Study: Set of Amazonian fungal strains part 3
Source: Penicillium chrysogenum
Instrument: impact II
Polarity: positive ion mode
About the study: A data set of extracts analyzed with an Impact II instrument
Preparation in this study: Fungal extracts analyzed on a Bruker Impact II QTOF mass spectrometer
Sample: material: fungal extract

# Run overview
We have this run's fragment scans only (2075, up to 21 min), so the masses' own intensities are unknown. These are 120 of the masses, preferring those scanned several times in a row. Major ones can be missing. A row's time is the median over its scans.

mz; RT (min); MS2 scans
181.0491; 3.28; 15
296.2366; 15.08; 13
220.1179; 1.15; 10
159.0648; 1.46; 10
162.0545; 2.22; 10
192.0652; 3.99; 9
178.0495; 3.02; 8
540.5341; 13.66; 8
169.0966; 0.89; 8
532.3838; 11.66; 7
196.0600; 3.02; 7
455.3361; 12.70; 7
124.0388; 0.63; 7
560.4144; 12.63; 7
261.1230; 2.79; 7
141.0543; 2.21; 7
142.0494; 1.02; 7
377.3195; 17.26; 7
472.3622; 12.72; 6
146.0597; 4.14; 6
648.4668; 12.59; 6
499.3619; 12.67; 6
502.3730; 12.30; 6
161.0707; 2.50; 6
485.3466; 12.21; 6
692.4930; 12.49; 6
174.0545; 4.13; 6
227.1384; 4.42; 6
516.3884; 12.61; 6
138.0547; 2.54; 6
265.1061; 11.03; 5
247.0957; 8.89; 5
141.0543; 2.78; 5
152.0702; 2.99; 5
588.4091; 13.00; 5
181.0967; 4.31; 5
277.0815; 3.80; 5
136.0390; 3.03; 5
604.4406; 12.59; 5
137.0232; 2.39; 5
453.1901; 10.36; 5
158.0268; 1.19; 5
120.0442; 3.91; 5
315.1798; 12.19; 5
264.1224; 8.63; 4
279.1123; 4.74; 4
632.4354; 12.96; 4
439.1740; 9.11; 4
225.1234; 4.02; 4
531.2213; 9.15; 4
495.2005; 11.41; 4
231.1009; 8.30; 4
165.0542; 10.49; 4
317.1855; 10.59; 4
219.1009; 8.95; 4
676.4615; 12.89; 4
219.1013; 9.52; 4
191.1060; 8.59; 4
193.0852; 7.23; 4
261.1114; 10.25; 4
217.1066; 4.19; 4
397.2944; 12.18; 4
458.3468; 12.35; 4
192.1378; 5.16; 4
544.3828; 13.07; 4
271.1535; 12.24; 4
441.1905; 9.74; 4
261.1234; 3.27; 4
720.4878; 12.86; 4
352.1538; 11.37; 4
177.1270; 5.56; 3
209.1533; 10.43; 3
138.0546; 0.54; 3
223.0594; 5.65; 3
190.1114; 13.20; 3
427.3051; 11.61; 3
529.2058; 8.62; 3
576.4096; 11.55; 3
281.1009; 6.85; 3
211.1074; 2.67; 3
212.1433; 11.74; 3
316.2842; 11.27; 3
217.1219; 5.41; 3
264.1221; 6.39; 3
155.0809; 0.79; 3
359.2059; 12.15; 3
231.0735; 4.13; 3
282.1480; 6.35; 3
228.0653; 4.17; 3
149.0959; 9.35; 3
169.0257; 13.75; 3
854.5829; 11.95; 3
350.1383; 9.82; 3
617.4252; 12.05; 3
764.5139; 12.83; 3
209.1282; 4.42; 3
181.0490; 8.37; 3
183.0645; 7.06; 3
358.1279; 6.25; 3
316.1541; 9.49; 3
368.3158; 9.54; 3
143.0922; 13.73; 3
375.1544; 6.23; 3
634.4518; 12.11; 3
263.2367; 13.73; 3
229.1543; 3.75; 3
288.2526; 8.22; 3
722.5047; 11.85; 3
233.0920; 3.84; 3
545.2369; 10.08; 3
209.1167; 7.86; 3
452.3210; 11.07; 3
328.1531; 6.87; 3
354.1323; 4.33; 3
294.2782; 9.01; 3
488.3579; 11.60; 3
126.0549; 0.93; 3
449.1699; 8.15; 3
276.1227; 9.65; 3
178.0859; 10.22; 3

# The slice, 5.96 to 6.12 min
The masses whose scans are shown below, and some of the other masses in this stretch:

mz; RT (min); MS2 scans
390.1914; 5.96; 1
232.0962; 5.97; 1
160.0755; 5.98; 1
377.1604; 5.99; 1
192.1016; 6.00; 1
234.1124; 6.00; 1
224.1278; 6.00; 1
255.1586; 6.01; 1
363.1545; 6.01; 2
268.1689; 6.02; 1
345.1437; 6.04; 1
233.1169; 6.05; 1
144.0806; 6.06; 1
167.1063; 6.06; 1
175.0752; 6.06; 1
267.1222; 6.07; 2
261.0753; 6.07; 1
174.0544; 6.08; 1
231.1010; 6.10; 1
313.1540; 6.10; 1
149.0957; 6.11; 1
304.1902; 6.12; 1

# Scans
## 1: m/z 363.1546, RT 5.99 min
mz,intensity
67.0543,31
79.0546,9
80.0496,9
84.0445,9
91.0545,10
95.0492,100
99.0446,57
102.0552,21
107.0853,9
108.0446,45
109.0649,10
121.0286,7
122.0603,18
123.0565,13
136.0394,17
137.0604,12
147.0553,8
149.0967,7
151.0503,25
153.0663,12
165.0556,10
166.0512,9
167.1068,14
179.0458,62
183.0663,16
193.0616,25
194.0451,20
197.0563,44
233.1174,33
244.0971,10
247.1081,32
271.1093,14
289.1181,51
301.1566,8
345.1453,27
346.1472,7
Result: Likely formula C18H22N2O6 ([M+H]+, ion C18H23N2O6+). (p = 0.92).
Assigned peaks: 345.1453 = C18H21N2O5+ loss of H2O; 301.1566 = C17H21N2O3+ loss of CH2O3; 289.1181 = C15H17N2O4+ loss of C3H6O2; 271.1093 = C15H15N2O3+ loss of C3H8O3; 247.1081 = C13H15N2O3+; 244.0971 = C14H14NO3+; 233.1174 = C14H17O3+; 197.0563 = C8H9N2O4+; 194.0451 = C9H8NO4+; 193.0616 = C9H9N2O3+; 183.0663 = C9H11O4+; 179.0458 = C8H7N2O3+; 167.1068 = C10H15O2+; 165.0556 = C9H9O3+; 153.0663 = C7H9N2O2+; 151.0503 = C7H7N2O2+; 149.0967 = C10H13O+; 147.0553 = C8H7N2O+; 137.0604 = C8H9O2+; 136.0394 = C7H6NO2+; 122.0603 = C7H8NO+; 121.0286 = C7H5O2+; 109.0649 = C7H9O+; 108.0446 = C6H6NO+; 107.0853 = C8H11+; 102.0552 = C4H8NO2+; 99.0446 = C5H7O2+; 95.0492 = C6H7O+; 91.0545 = C7H7+; 84.0445 = C4H6NO+; 80.0496 = C5H6N+; 79.0546 = C6H7+; 67.0543 = C5H7+

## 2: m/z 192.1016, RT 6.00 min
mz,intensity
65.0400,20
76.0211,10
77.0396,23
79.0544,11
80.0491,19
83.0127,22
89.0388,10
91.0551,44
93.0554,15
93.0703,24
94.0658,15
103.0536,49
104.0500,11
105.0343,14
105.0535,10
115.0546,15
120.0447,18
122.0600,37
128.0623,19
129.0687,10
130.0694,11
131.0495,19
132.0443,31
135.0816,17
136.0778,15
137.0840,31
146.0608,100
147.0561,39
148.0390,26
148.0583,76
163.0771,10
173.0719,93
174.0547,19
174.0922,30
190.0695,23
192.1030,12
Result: Composition C11H14NO2+; not identified further. (p = 0.97).
Assigned peaks: 192.1030 = C11H14NO2+ (precursor); 174.0922 = C11H12NO+ loss of H2O; 148.0390 = C8H6NO2+ loss of C3H8; 146.0608 = C9H8NO+ loss of C2H6O; 137.0840 = C8H11NO+•; 132.0443 = C8H6NO+ loss of C3H8O; 131.0495 = C9H7O+ loss of C2H7NO; 128.0623 = C10H8+•; 122.0600 = C7H8NO+ loss of C4H6O; 120.0447 = C7H6NO+ loss of C4H8O; 115.0546 = C9H7+ loss of C2H7NO2; 105.0343 = C7H5O+ loss of C4H9NO; 104.0500 = C7H6N+ loss of C4H8O2; 103.0536 = C8H7+ loss of C3H7NO2; 94.0658 = C6H8N+ loss of C5H6O2; 93.0703 = C7H9+ loss of C4H5NO2; 91.0551 = C7H7+; 89.0388 = C7H5+; 83.0127 = C4H3O2+; 80.0491 = C5H6N+; 79.0544 = C6H7+; 77.0396 = C6H5+

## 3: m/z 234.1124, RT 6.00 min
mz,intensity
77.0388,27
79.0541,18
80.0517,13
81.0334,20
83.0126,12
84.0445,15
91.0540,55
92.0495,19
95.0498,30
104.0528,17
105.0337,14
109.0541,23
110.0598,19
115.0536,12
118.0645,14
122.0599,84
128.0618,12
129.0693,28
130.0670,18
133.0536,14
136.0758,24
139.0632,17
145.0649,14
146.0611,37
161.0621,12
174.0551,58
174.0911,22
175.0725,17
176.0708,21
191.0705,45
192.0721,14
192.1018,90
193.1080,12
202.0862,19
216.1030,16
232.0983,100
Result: Ion formula probably C13H16NO3+. (p = 0.63).
Assigned peaks: 216.1030 = C13H14NO2+ loss of H2O; 202.0862 = C12H12NO2+ loss of CH4O; 192.1018 = C11H14NO2+ loss of C2H2O; 191.0705 = C11H11O3+ loss of C2H5N; 176.0708 = C10H10NO2+ loss of C3H6O; 174.0911 = C11H12NO+ loss of C2H4O2; 174.0551 = C10H8NO2+ loss of C3H8O; 146.0611 = C9H8NO+ loss of C4H8O2; 145.0649 = C10H9O+ loss of C3H7NO2; 139.0632 = C7H9NO2+•; 136.0758 = C8H10NO+ loss of C5H6O2; 129.0693 = C10H9+; 128.0618 = C10H8+•; 122.0599 = C7H8NO+; 118.0645 = C8H8N+; 115.0536 = C9H7+; 110.0598 = C6H8NO+; 105.0337 = C7H5O+; 95.0498 = C6H7O+; 92.0495 = C6H6N+; 91.0540 = C7H7+; 84.0445 = C4H6NO+; 83.0126 = C4H3O2+; 81.0334 = C5H5O+; 79.0541 = C6H7+; 77.0388 = C6H5+

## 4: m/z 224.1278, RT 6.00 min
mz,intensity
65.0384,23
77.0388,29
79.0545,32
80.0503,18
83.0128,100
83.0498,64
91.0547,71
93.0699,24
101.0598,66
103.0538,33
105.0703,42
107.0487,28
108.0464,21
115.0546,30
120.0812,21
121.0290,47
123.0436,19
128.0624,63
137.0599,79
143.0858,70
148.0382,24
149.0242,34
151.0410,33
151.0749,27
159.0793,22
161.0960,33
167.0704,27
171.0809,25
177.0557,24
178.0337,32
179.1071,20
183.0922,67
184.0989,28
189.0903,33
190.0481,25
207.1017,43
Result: Ion formula probably C12H18NO3+. (p = 0.84).
Assigned peaks: 207.1017 = C12H15O3+ loss of NH3; 189.0903 = C12H13O2+ loss of H2O + NH3; 179.1071 = C11H15O2+ loss of CH3NO; 171.0809 = C12H11O+ loss of 2 H2O + NH3; 167.0704 = C9H11O3+ loss of C3H7N; 161.0960 = C11H13O+ loss of CH5NO2; 151.0749 = C9H11O2+ loss of C3H7NO; 143.0858 = C11H11+; 137.0599 = C8H9O2+ loss of C4H9NO; 128.0624 = C10H8+•; 123.0436 = C7H7O2+; 121.0290 = C7H5O2+; 120.0812 = C8H10N+; 115.0546 = C9H7+; 107.0487 = C7H7O+; 105.0703 = C8H9+; 103.0538 = C8H7+; 101.0598 = C5H9O2+; 93.0699 = C7H9+; 91.0547 = C7H7+; 83.0498 = C5H7O+; 83.0128 = C4H3O2+; 80.0503 = C5H6N+; 79.0545 = C6H7+; 77.0388 = C6H5+; 65.0384 = C5H5+

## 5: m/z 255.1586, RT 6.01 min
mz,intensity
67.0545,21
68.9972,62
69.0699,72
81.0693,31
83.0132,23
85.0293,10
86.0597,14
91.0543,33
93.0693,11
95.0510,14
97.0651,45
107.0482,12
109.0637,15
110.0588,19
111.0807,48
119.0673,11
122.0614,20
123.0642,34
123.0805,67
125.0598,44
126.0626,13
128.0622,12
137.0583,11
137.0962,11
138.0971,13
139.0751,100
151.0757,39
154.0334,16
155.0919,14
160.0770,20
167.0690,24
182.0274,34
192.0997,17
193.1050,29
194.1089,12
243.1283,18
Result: Ion formula probably C14H23O4+. (p = 0.65).
Assigned peaks: 151.0757 = C9H11O2+; 139.0751 = C8H11O2+; 137.0962 = C9H13O+; 128.0622 = C10H8+•; 125.0598 = C7H9O2+; 123.0805 = C8H11O+; 111.0807 = C7H11O+; 97.0651 = C6H9O+; 93.0693 = C7H9+; 91.0543 = C7H7+; 85.0293 = C4H5O2+; 83.0132 = C4H3O2+; 81.0693 = C6H9+; 69.0699 = C5H9+; 68.9972 = C3HO2+; 67.0545 = C5H7+

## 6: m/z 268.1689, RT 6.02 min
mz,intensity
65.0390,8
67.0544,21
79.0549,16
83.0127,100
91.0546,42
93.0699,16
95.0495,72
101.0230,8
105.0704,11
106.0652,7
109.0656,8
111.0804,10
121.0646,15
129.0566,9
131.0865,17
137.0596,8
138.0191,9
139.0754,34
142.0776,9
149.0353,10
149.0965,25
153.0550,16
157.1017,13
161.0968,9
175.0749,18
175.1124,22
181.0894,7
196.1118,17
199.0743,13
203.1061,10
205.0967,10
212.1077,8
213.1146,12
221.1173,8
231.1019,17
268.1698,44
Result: Ion formula probably C18H22NO+. (p = 0.58).
Candidates for C18H21NO [M+H]+, with the chance of each: MBBA, CCCCc1ccc(N=Cc2ccc(OC)cc2)cc1 20%; other 80%
Assigned peaks: 268.1698 = C18H22NO+ (precursor); 213.1146 = C14H15NO+•; 212.1077 = C14H14NO+ loss of C4H8; 196.1118 = C14H14N+ loss of C4H8O; 175.1124 = C12H15O+ loss of C6H7N; 161.0968 = C11H13O+; 157.1017 = C12H13+; 149.0965 = C10H13O+; 131.0865 = C10H11+; 121.0646 = C8H9O+; 111.0804 = C7H11O+; 109.0656 = C7H9O+; 106.0652 = C7H8N+; 105.0704 = C8H9+; 95.0495 = C6H7O+; 93.0699 = C7H9+; 91.0546 = C7H7+; 79.0549 = C6H7+; 67.0544 = C5H7+; 65.0390 = C5H5+

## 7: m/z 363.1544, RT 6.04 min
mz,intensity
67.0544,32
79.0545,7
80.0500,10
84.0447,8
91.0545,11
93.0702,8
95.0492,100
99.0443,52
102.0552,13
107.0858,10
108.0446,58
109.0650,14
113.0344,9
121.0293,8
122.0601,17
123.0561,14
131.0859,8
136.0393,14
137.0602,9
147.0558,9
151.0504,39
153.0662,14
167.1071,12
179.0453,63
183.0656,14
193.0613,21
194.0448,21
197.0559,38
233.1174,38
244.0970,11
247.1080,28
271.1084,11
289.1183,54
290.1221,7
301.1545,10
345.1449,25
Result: Likely formula C18H22N2O6 ([M+H]+, ion C18H23N2O6+). (p = 0.92).
Assigned peaks: 345.1449 = C18H21N2O5+ loss of H2O; 301.1545 = C17H21N2O3+ loss of CH2O3; 289.1183 = C15H17N2O4+ loss of C3H6O2; 271.1084 = C15H15N2O3+ loss of C3H8O3; 247.1080 = C13H15N2O3+; 244.0970 = C14H14NO3+; 233.1174 = C14H17O3+; 197.0559 = C8H9N2O4+; 194.0448 = C9H8NO4+; 193.0613 = C9H9N2O3+; 183.0656 = C9H11O4+; 179.0453 = C8H7N2O3+; 167.1071 = C10H15O2+; 153.0662 = C7H9N2O2+; 151.0504 = C7H7N2O2+; 147.0558 = C8H7N2O+; 137.0602 = C8H9O2+; 136.0393 = C7H6NO2+; 131.0859 = C10H11+; 123.0561 = C6H7N2O+; 122.0601 = C7H8NO+; 121.0293 = C7H5O2+; 113.0344 = C4H5N2O2+; 109.0650 = C7H9O+; 108.0446 = C6H6NO+; 107.0858 = C8H11+; 102.0552 = C4H8NO2+; 99.0443 = C5H7O2+; 95.0492 = C6H7O+; 93.0702 = C7H9+; 91.0545 = C7H7+; 84.0447 = C4H6NO+; 80.0500 = C5H6N+; 79.0545 = C6H7+; 67.0544 = C5H7+

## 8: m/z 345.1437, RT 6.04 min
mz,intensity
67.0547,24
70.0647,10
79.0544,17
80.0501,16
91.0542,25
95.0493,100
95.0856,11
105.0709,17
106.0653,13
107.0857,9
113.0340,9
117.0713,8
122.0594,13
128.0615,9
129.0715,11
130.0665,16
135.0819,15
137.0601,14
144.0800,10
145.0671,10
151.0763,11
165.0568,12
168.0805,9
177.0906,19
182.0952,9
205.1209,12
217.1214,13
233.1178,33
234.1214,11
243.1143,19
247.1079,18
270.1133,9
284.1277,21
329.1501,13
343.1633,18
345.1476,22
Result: Comes out with scan 1, and the two masses fit one molecule, C18H22N2O6, as [M+H]+ there and [M+H-H2O]+ here. So this ion is probably C18H21N2O5+.
Assigned peaks: 345.1476 = C18H21N2O5+ (precursor); 284.1277 = C17H18NO3+ loss of CH3NO2; 270.1133 = C16H16NO3+ loss of C2H5NO2; 247.1079 = C13H15N2O3+ loss of C5H6O2; 243.1143 = C14H15N2O2+; 233.1178 = C14H17O3+; 217.1214 = C14H17O2+; 177.0906 = C11H13O2+; 168.0805 = C12H10N+; 165.0568 = C12H7N+•; 151.0763 = C9H11O2+; 144.0800 = C10H10N+; 137.0601 = C8H9O2+; 122.0594 = C7H8NO+; 113.0340 = C4H5N2O2+; 107.0857 = C8H11+; 106.0653 = C7H8N+; 105.0709 = C8H9+; 95.0856 = C7H11+; 95.0493 = C6H7O+; 91.0542 = C7H7+; 80.0501 = C5H6N+; 79.0544 = C6H7+; 70.0647 = C4H8N+; 67.0547 = C5H7+

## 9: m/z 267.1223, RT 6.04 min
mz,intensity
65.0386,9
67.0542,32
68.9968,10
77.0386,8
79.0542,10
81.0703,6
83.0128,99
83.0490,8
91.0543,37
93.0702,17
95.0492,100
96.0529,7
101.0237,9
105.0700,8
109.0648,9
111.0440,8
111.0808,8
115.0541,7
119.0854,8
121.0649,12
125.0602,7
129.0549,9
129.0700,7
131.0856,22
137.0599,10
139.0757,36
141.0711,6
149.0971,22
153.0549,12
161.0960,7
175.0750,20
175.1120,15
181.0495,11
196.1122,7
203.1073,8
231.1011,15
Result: Likely formula C14H18O5 ([M+H]+, ion C14H19O5+). (p = 0.95).
Candidates for C14H18O5 [M+H]+, with the chance of each: 5-hydroxyvertinolide, CC=CC=CC(=O)CC(O)C1(C)OC(=O)C(C)=C1O 11%; other 89%
Assigned peaks: 231.1011 = C14H15O3+ loss of 2 H2O; 203.1073 = C13H15O2+ loss of CH2O2 + H2O; 181.0495 = C9H9O4+ loss of C5H10O; 175.1120 = C12H15O+ loss of C2H4O4; 175.0750 = C11H11O2+ loss of C3H8O3; 161.0960 = C11H13O+; 153.0549 = C8H9O3+; 149.0971 = C10H13O+; 139.0757 = C8H11O2+; 137.0599 = C8H9O2+; 131.0856 = C10H11+; 129.0700 = C10H9+; 129.0549 = C6H9O3+; 125.0602 = C7H9O2+; 121.0649 = C8H9O+; 119.0854 = C9H11+; 115.0541 = C9H7+; 111.0808 = C7H11O+; 111.0440 = C6H7O2+; 109.0648 = C7H9O+; 105.0700 = C8H9+; 101.0237 = C4H5O3+; 95.0492 = C6H7O+; 93.0702 = C7H9+; 91.0543 = C7H7+; 83.0490 = C5H7O+; 83.0128 = C4H3O2+; 81.0703 = C6H9+; 79.0542 = C6H7+; 77.0386 = C6H5+; 68.9968 = C3HO2+; 67.0542 = C5H7+; 65.0386 = C5H5+

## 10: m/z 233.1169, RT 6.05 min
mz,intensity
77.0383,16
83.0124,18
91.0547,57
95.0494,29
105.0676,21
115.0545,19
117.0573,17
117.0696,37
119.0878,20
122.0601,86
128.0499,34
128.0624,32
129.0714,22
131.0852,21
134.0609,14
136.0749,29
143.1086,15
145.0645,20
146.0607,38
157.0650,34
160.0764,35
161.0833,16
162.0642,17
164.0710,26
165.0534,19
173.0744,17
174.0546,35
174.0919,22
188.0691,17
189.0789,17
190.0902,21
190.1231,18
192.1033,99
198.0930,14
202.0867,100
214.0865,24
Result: Ion formula probably C14H17O3+. Much of the strong signal is not assigned to this ion.

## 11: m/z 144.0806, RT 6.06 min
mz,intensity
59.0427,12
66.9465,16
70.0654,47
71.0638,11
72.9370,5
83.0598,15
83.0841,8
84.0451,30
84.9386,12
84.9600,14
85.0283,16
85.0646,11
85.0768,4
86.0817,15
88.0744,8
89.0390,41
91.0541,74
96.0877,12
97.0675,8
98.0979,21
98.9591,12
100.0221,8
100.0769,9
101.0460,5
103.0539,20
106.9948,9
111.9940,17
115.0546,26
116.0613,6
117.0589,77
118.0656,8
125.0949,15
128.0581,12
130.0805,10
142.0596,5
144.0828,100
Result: Ion formula probably C10H10N+.

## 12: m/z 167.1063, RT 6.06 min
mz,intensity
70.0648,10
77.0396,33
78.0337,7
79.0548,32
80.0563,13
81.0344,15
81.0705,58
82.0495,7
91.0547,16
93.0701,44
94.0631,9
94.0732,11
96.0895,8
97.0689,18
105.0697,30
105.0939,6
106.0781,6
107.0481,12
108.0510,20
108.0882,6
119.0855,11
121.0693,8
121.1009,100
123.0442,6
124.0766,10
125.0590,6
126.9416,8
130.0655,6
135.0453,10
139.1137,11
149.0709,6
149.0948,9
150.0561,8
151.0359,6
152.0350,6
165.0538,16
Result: Composition C10H15O2+; not identified further. (p = 1.00).
Candidates for C10H14O2 [M+H]+, with the chance of each: Dolichodial, C=C(C=O)C1CCC(C)C1C=O 10%; 6-Pentyl-2H-pyran-2-one, CCCCCc1cccc(=O)o1 9%; myrtenic acid, CC1(C)C2CC=C(C(=O)O)C1C2 5%; other 76%
Assigned peaks: 125.0590 = C7H9O2+ loss of C3H6; 123.0442 = C7H7O2+ loss of C3H8; 121.1009 = C9H13+ loss of CH2O2; 119.0855 = C9H11+ loss of CH4O2; 105.0697 = C8H9+ loss of C2H6O2; 93.0701 = C7H9+ loss of C3H6O2; 91.0547 = C7H7+ loss of C3H8O2; 81.0705 = C6H9+ loss of C4H6O2; 81.0344 = C5H5O+ loss of C5H10O; 79.0548 = C6H7+ loss of C4H8O2; 77.0396 = C6H5+ loss of C4H10O2

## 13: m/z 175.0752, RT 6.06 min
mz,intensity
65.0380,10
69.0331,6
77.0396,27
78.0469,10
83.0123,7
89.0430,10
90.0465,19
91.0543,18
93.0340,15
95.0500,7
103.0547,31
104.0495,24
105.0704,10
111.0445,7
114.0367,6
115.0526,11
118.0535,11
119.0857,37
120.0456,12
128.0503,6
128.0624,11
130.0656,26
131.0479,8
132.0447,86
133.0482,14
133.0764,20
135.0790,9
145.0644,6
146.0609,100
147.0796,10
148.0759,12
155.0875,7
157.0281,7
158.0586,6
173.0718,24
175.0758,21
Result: Ion formula probably C11H11O2+. Much of the strong signal is not assigned to this ion.

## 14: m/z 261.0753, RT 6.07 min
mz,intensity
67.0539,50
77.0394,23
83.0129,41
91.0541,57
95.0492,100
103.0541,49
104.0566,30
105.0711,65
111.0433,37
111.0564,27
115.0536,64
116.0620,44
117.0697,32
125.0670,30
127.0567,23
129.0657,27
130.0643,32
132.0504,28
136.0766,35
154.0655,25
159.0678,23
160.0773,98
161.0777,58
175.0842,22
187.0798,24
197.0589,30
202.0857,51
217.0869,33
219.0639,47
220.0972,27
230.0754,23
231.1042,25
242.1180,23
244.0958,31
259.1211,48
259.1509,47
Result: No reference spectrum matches. No formula scored well. Neutral losses: CO2 to 217.0869. Low-mass fragments fit 129.0657 C5H9N2O2+, 117.0697 C9H9+, 115.0536 C9H7+, 103.0541 C8H7+, 91.0541 C7H7+, 83.0129 C4H3O2+, 77.0394 C6H5+, 67.0539 C5H7+. Possible markers: 91.0541 (benzyl or tropylium).

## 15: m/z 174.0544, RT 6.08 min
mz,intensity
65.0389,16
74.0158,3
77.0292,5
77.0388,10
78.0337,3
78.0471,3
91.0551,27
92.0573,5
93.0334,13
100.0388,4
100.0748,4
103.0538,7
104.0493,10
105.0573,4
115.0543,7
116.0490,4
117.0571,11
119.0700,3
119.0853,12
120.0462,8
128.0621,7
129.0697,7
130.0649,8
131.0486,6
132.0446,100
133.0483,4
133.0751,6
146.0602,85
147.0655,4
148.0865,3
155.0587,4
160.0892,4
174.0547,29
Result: Composition C10H8NO2+; not identified further. (p = 0.98).
Assigned peaks: 174.0547 = C10H8NO2+ (precursor); 146.0602 = C9H8NO+ loss of CO; 132.0446 = C8H6NO+ loss of C2H2O; 131.0486 = C9H7O+ loss of HNCO; 130.0649 = C9H8N+ loss of CO2; 117.0571 = C8H7N+•; 116.0490 = C8H6N+ loss of C2H2O2; 115.0543 = C9H7+ loss of CHNO2; 104.0493 = C7H6N+ loss of C3H2O2; 103.0538 = C8H7+ loss of C2HNO2; 93.0334 = C6H5O+ loss of C4H3NO; 91.0551 = C7H7+ loss of C3HNO2; 77.0388 = C6H5+ loss of C4H3NO2; 65.0389 = C5H5+

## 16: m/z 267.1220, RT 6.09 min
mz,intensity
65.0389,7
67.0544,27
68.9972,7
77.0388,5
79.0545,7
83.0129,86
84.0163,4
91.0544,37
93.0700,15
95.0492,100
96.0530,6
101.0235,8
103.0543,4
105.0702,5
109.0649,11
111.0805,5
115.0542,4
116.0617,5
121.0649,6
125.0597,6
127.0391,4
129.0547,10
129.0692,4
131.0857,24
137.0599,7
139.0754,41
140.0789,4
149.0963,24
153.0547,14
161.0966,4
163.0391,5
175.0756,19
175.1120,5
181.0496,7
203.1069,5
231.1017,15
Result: Likely formula C14H18O5 ([M+H]+, ion C14H19O5+). (p = 0.96).
Candidates for C14H18O5 [M+H]+, with the chance of each: 5-hydroxyvertinolide, CC=CC=CC(=O)CC(O)C1(C)OC(=O)C(C)=C1O 11%; other 89%
Assigned peaks: 231.1017 = C14H15O3+ loss of 2 H2O; 203.1069 = C13H15O2+ loss of CH2O2 + H2O; 181.0496 = C9H9O4+ loss of C5H10O; 175.1120 = C12H15O+ loss of C2H4O4; 175.0756 = C11H11O2+ loss of C3H8O3; 163.0391 = C9H7O3+; 153.0547 = C8H9O3+; 149.0963 = C10H13O+; 139.0754 = C8H11O2+; 137.0599 = C8H9O2+; 131.0857 = C10H11+; 129.0547 = C6H9O3+; 125.0597 = C7H9O2+; 121.0649 = C8H9O+; 115.0542 = C9H7+; 111.0805 = C7H11O+; 109.0649 = C7H9O+; 105.0702 = C8H9+; 101.0235 = C4H5O3+; 95.0492 = C6H7O+; 93.0700 = C7H9+; 91.0544 = C7H7+; 83.0129 = C4H3O2+; 79.0545 = C6H7+; 77.0388 = C6H5+; 68.9972 = C3HO2+; 67.0544 = C5H7+; 65.0389 = C5H5+

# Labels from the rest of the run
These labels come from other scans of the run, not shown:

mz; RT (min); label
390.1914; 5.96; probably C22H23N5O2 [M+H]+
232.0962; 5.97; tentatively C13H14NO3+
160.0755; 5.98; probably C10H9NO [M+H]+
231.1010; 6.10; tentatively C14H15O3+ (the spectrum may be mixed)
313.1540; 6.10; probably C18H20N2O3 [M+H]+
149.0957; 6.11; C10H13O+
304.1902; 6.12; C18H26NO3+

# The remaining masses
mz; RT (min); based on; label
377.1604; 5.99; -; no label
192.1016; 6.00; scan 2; C11H14NO2+
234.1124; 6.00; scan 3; tentatively C13H16NO3+
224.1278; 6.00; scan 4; tentatively C12H18NO3+
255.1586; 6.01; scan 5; tentatively C14H23O4+
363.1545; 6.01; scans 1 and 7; probably C18H22N2O6 [M+H]+
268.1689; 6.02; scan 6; tentatively C18H22NO+
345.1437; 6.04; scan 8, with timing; probably [M+H-H2O]+ of the molecule that gives 363.1545 (C18H22N2O6)
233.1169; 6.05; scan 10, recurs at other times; tentatively C14H17O3+ (the spectrum may be mixed) (perhaps background, or a peak's tail)
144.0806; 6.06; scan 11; tentatively C10H10N+
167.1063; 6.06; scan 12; C10H15O2+
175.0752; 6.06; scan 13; tentatively C11H11O2+ (the spectrum may be mixed)
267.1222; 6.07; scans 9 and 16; probably C14H18O5 [M+H]+
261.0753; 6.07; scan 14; no label
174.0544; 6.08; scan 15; C10H8NO2+

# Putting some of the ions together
- At 6.01 min, 2 masses probably come from one molecule, C18H22N2O6: 363.1545 [M+H]+ and 345.1437 [M+H-H2O]+.